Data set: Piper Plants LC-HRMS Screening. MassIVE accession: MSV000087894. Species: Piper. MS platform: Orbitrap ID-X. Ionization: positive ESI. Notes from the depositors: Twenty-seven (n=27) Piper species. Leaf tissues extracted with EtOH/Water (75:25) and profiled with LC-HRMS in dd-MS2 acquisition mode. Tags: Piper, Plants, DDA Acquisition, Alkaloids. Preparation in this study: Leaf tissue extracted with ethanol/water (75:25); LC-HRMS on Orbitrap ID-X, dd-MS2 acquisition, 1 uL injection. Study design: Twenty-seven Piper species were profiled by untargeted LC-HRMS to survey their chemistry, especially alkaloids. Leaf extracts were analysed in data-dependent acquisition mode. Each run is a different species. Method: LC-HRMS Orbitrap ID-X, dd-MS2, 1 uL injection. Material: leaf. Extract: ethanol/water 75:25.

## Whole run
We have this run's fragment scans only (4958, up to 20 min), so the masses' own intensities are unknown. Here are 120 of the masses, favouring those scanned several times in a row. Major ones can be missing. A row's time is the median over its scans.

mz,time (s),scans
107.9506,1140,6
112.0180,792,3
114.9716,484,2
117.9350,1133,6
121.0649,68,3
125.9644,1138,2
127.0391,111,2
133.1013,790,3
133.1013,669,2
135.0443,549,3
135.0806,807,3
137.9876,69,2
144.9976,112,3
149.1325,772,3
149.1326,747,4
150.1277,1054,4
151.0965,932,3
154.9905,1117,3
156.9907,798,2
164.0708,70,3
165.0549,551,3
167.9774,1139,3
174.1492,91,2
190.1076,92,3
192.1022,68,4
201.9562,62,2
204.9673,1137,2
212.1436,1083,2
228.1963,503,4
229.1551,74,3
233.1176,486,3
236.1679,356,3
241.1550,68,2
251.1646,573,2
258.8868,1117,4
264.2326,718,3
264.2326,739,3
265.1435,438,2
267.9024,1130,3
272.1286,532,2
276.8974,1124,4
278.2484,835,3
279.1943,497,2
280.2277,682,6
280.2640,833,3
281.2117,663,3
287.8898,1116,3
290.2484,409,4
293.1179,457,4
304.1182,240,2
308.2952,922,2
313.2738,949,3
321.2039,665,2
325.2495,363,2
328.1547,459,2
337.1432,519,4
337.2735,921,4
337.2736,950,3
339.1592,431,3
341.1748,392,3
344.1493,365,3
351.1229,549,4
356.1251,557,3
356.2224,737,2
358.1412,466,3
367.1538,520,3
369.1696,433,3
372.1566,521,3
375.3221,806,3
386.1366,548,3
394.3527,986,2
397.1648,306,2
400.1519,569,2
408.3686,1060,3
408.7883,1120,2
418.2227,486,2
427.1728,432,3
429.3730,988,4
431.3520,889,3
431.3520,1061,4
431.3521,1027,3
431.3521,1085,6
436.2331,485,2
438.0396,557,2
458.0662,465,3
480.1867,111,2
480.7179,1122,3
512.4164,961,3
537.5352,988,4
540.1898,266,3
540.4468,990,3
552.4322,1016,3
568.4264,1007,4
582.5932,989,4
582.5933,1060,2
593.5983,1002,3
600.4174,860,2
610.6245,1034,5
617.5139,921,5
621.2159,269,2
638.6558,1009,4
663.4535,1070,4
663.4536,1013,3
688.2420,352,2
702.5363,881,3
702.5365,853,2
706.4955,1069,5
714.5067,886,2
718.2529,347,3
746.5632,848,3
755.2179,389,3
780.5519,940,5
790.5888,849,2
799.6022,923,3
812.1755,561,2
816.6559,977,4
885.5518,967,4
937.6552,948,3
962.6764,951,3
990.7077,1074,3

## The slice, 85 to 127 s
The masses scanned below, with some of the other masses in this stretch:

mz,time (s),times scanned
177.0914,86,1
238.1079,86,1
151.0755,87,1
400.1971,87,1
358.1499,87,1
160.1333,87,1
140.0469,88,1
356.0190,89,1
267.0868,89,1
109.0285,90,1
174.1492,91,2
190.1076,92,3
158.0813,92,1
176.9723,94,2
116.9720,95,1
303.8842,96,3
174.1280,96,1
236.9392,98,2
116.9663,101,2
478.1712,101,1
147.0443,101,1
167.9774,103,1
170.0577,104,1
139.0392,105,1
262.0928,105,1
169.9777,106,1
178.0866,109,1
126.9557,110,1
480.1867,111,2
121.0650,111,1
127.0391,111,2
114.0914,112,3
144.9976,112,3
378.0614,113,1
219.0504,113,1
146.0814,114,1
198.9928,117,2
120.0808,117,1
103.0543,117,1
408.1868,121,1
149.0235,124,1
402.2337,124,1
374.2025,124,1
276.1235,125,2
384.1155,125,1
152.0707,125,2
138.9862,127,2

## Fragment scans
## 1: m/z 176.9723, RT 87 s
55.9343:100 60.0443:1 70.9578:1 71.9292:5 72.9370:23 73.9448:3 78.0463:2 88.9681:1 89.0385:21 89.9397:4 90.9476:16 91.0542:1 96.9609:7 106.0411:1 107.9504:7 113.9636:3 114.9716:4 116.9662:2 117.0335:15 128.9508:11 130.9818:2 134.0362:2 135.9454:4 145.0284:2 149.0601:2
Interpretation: Reads as inorganic or metal-containing ion.

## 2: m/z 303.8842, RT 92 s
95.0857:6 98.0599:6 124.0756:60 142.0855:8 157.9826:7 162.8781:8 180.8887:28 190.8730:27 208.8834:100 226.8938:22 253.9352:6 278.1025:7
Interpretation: Reads as metal adduct ion.

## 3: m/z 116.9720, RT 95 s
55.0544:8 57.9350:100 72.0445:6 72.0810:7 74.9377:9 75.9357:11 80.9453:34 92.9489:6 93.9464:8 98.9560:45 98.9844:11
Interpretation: Reads as inorganic or metal-containing ion.

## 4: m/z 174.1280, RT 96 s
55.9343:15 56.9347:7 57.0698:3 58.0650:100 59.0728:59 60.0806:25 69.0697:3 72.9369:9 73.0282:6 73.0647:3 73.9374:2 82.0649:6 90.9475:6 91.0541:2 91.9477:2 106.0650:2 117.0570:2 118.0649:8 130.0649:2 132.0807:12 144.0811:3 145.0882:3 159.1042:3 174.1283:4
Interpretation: Ion formula C12H16N+; adduct and structure open.
Fragment ions:
- 174.1283: C12H16N+ precursor
- 132.0807: C9H10N+ (loss of C3H6)
- 118.0649: C8H8N+ (loss of C4H8)
- 82.0649: C5H8N+ (loss of C7H8)
- 60.0806: C3H10N+
- 58.0650: C3H8N+

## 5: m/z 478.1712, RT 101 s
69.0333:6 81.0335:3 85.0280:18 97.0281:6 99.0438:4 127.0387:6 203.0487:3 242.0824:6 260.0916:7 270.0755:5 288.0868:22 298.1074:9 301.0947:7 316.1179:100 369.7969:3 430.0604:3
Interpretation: Ion formula C23H28NO10+; adduct and structure open.
Fragment ions:
- 316.1179: C17H18NO5+
- 298.1074: C17H16NO4+
- 288.0868: C15H14NO5+
- 270.0755: C15H12NO4+
- 260.0916: C14H14NO4+
- 127.0387: C6H7O3+
- 97.0281: C5H5O2+
- 85.0280: C4H5O2+
- 69.0333: C4H5O+

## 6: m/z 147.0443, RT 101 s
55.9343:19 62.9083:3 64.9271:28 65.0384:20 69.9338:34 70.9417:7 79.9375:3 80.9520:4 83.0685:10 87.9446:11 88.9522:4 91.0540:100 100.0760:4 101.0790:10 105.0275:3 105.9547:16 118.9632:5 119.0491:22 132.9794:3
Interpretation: Ion formula C9H7O2+; adduct and structure open. This ion alone may not settle the call.
Fragment ions:
- 119.0491: C8H7O+ (loss of CO)
- 91.0540: C7H7+ (loss of C2O2)
- 65.0384: C5H5+ (loss of C4H2O2)

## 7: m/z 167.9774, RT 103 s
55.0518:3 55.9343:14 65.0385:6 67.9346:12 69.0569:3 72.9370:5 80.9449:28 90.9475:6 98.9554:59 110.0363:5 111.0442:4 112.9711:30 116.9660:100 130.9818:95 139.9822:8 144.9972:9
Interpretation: Reads as inorganic or metal-containing ion.

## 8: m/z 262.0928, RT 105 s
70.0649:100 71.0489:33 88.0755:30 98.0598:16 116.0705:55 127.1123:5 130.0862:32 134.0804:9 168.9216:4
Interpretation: Ion C10H16NO7+, likely [M+H]+ of C10H15NO7; structure open. Likely class: Carboxylic acids and derivatives.
Fragment ions:
- 134.0804: C5H12NO3+
- 130.0862: C6H12NO2+
- 127.1123: C8H15O+
- 116.0705: C5H10NO2+
- 98.0598: C5H8NO+
- 88.0755: C4H10NO+
- 71.0489: C4H7O+
- 70.0649: C4H8N+

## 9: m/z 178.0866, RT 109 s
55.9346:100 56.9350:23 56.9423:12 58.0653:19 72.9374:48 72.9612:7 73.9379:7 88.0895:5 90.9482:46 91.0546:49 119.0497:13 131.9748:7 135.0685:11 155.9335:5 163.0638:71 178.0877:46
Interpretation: Tentative composition C10H12NO2+. This ion alone may not settle the call. Some main peaks are unassigned, so the spectrum may be mixed.

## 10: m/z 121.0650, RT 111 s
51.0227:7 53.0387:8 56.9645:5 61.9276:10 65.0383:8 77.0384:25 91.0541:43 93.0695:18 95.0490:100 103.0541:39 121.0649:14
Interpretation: Ion formula C8H9O+; adduct and structure open.
Fragment ions:
- 121.0649: C8H9O+ precursor
- 103.0541: C8H7+ (loss of H2O)
- 95.0490: C6H7O+ (loss of C2H2)
- 93.0695: C7H9+ (loss of CO)
- 91.0541: C7H7+ (loss of CH2O)
- 77.0384: C6H5+ (loss of C2H4O)
- 65.0383: C5H5+ (loss of C3H4O)
- 53.0387: C4H5+ (loss of C4H4O)
- 51.0227: C4H3+ (loss of C4H6O)

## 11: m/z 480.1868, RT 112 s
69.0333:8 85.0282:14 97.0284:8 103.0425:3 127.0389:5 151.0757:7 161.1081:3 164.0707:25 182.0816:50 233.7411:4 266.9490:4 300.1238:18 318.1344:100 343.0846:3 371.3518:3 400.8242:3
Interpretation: Ion formula C23H30NO10+; adduct and structure open.
Fragment ions:
- 318.1344: C17H20NO5+
- 300.1238: C17H18NO4+
- 182.0816: C9H12NO3+
- 164.0707: C9H10NO2+
- 151.0757: C9H11O2+
- 127.0389: C6H7O3+
- 97.0284: C5H5O2+
- 85.0282: C4H5O2+
- 69.0333: C4H5O+

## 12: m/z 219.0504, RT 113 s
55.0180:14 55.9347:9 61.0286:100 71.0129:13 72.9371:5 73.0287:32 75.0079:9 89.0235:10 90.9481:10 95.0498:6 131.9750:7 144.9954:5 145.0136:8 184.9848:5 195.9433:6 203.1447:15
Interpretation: Formula candidates: C8H11O7+ 0.79. The first would be C8H10O7 as [M+H]+. Assuming C8H11O7+: fragments: 145.0136 C5H5O5+, 95.0498 C6H7O+, 89.0235 C3H5O3+, 75.0079 C2H3O3+, 73.0287 C3H5O2+, 71.0129 C3H3O2+, 61.0286 C2H5O2+, 55.0180 C3H3O+.

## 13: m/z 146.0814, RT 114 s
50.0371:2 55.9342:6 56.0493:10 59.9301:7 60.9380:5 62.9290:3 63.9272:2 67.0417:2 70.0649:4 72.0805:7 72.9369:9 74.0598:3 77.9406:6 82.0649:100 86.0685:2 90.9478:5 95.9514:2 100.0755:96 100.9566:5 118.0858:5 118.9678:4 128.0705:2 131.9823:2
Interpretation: Ion C6H12NO3+, likely [M+H]+ of C6H11NO3; structure open. Likely class: Carboxylic acids and derivatives.
Possible structures for C6H11NO3 [M+H]+ (probability):
- 36% CN1CC(O)CC1C(=O)O
- 7% O=C(O)C1CCC(O)CN1
- 4% (4-hydroxy-1-methylpyrrolidin-2-yl) formate, CN1CC(O)CC1OC=O
- 53% not listed
Fragment ions:
- 118.0858: C5H12NO2+ (loss of CO)
- 100.0755: C5H10NO+ (loss of CH2O2)
- 82.0649: C5H8N+ (loss of CH2O2 + H2O)
- 72.0805: C4H10N+ (loss of C2H2O3)
- 70.0649: C4H8N+ (loss of C2H4O3)
- 56.0493: C3H6N+ (loss of C3H6O3)

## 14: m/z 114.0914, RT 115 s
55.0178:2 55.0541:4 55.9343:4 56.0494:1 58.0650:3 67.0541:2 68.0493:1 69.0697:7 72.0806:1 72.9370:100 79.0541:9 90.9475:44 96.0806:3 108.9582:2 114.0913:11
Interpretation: Tentative composition C6H12NO+. Some main peaks are unassigned, so the spectrum may be mixed.

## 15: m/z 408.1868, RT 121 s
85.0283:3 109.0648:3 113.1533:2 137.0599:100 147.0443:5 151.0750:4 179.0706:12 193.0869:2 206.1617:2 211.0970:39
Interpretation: Ion C17H30NO10+, likely [M+NH4]+ of C17H26O10; structure open.
Fragment ions:
- 211.0970: C11H15O4+
- 179.0706: C10H11O3+
- 147.0443: C9H7O2+
- 137.0599: C8H9O2+

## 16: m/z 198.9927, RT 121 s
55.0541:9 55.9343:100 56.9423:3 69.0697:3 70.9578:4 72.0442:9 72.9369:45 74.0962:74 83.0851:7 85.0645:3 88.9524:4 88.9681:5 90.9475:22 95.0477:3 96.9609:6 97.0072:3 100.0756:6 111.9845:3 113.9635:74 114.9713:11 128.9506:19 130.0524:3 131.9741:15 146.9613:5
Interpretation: Likely iron adduct ion: FeC6H9NO3+.

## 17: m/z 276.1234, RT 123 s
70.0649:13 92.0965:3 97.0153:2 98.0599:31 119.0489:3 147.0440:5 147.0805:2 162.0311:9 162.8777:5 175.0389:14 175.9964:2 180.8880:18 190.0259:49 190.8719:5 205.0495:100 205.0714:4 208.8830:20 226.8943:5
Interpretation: [M+H]+ of C15H17NO4; a weak lead is COc1cc2c(cc1C=CC(=O)N1CCCC1)OCO2 or something close to it.
Possible structures for C15H17NO4 [M+H]+ (probability):
- 23% COc1cc2c(cc1C=CC(=O)N1CCCC1)OCO2
- 5% COc1cc(C=CC(=O)N2CCCC2)cc2c1OCO2
- 72% not listed
Fragment ions:
- 205.0495: C11H9O4+ (loss of C4H9N)
- 190.0259: C10H6O4+•
- 175.0389: C10H7O3+
- 147.0440: C9H7O2+
- 98.0599: C5H8NO+
- 70.0649: C4H8N+

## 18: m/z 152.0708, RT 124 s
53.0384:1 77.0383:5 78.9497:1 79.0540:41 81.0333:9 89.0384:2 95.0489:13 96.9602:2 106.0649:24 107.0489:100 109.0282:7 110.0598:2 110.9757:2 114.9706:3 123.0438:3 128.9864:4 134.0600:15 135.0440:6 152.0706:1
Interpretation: Ion formula C8H10NO2+; adduct and structure open. Likely class: Phenols.
Possible structures for C8H11NO3 [M+H-H2O]+ (probability):
- 42% Norepinephrine, NCC(O)c1ccc(O)c(O)c1
- 3% 2-(2-amino-1-hydroxyethyl)benzene-1,4-diol, NCC(O)c1cc(O)ccc1O
- 55% not listed
Fragment ions:
- 152.0706: C8H10NO2+ precursor
- 135.0440: C8H7O2+ (loss of NH3)
- 134.0600: C8H8NO+ (loss of H2O)
- 109.0282: C6H5O2+ (loss of C2H5N)
- 107.0489: C7H7O+ (loss of CH3NO)
- 106.0649: C7H8N+ (loss of CH2O2)
- 95.0489: C6H7O+ (loss of C2H3NO)
- 81.0333: C5H5O+ (loss of C3H5NO)
- 79.0540: C6H7+ (loss of C2H3NO2)
- 77.0383: C6H5+ (loss of C2H5NO2)

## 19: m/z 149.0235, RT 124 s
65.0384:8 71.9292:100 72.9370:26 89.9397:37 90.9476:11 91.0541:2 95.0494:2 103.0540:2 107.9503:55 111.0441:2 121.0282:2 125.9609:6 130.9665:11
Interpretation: Reads as inorganic or metal-containing ion.

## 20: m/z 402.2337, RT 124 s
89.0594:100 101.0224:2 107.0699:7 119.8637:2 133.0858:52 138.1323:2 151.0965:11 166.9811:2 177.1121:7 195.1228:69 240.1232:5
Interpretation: Formula candidates: C16H36NO10+ 0.69. The first would be C16H32O10 as [M+NH4]+. Assuming C16H36NO10+: fragment formulas: 195.1228 C8H19O5+, 177.1121 C8H17O4+, 151.0965 C6H15O4+, 133.0858 C6H13O3+, 107.0699 C4H11O3+, 89.0594 C4H9O2+.

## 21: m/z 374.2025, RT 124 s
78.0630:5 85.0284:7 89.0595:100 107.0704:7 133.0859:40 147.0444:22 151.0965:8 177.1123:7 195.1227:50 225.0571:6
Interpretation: [M+NH4]+ of C14H28O10; a weak lead is OCCOCCOCCOCCOC1OC(CO)C(O)C(O)C1O or something close to it. Likely class: Organooxygen compounds.
Fragment ions:
- 195.1227: C8H19O5+
- 177.1123: C8H17O4+
- 151.0965: C6H15O4+
- 147.0444: C9H7O2+
- 133.0859: C6H13O3+
- 107.0704: C4H11O3+
- 89.0595: C4H9O2+
- 85.0284: C4H5O2+

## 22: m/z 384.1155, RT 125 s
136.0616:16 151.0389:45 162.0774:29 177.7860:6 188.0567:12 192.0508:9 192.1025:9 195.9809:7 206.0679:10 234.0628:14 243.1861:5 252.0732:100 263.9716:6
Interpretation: Level 3: C14H17N5O8 | [M+H]+ | S-N6-succinyladenosine or isomer | O=C(O)CC(Nc1ncnc2c1ncn2C1OC(CO)C(O)C1O)C(=O)O. Compound class: Nucleosides, nucleotides, and analogues / Purine nucleosides.
Fragment ions:
- 252.0732: C9H10N5O4+
- 234.0628: C9H8N5O3+
- 206.0679: C8H8N5O2+
- 188.0567: C8H6N5O+
- 162.0774: C7H8N5+
- 136.0616: C5H6N5+

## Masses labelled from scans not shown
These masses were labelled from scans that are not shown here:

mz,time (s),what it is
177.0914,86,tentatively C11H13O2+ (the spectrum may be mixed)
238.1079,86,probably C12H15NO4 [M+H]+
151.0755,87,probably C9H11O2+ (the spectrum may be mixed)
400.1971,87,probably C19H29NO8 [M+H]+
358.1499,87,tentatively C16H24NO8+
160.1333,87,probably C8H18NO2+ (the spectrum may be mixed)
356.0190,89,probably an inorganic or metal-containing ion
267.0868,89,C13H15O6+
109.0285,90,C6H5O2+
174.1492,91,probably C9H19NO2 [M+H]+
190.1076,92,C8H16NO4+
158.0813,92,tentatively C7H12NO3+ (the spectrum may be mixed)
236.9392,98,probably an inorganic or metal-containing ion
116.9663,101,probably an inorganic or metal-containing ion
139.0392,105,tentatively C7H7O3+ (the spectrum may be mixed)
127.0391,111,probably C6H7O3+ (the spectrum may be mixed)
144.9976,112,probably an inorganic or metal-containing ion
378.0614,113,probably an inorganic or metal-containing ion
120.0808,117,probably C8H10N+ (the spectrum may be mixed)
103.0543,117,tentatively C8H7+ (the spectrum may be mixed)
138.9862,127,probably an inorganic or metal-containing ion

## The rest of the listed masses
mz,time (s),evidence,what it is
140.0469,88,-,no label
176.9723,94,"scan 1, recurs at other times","probably an inorganic or metal-containing ion (perhaps background, or a peak's tail)"
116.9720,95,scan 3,probably an inorganic or metal-containing ion
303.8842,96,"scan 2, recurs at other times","probably a metal adduct ion (perhaps background, or a peak's tail)"
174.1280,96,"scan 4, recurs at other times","C12H16N+ (perhaps background, or a peak's tail)"
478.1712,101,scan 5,C23H28NO10+
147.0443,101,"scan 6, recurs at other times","probably C9H7O2+ (perhaps background, or a peak's tail)"
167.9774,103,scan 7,probably an inorganic or metal-containing ion
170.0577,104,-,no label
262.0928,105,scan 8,probably C10H15NO7 [M+H]+
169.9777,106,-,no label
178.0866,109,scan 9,tentatively C10H12NO2+ (the spectrum may be mixed)
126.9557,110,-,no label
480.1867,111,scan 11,C23H30NO10+
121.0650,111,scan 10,C8H9O+
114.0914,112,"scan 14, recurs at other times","tentatively C6H12NO+ (the spectrum may be mixed) (perhaps background, or a peak's tail)"
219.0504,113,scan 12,no label
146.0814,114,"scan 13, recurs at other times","probably C6H11NO3 [M+H]+ (perhaps background, or a peak's tail)"
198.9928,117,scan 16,probably an iron adduct ion
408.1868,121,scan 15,probably C17H26O10 [M+NH4]+
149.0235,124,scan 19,probably an inorganic or metal-containing ion
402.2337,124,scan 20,no label
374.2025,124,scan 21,"tentatively OCCOCCOCCOCCOC1OC(CO)C(O)C(O)C1O or an isomer, C14H28O10 [M+NH4]+, usually a lab contaminant"
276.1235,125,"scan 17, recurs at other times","tentatively COc1cc2c(cc1C=CC(=O)N1CCCC1)OCO2 or an isomer, C15H17NO4 [M+H]+ (perhaps background, or a peak's tail)"
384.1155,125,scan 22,"tentatively S-N6-succinyladenosine or an isomer, C14H17N5O8 [M+H]+"
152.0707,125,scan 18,C8H10NO2+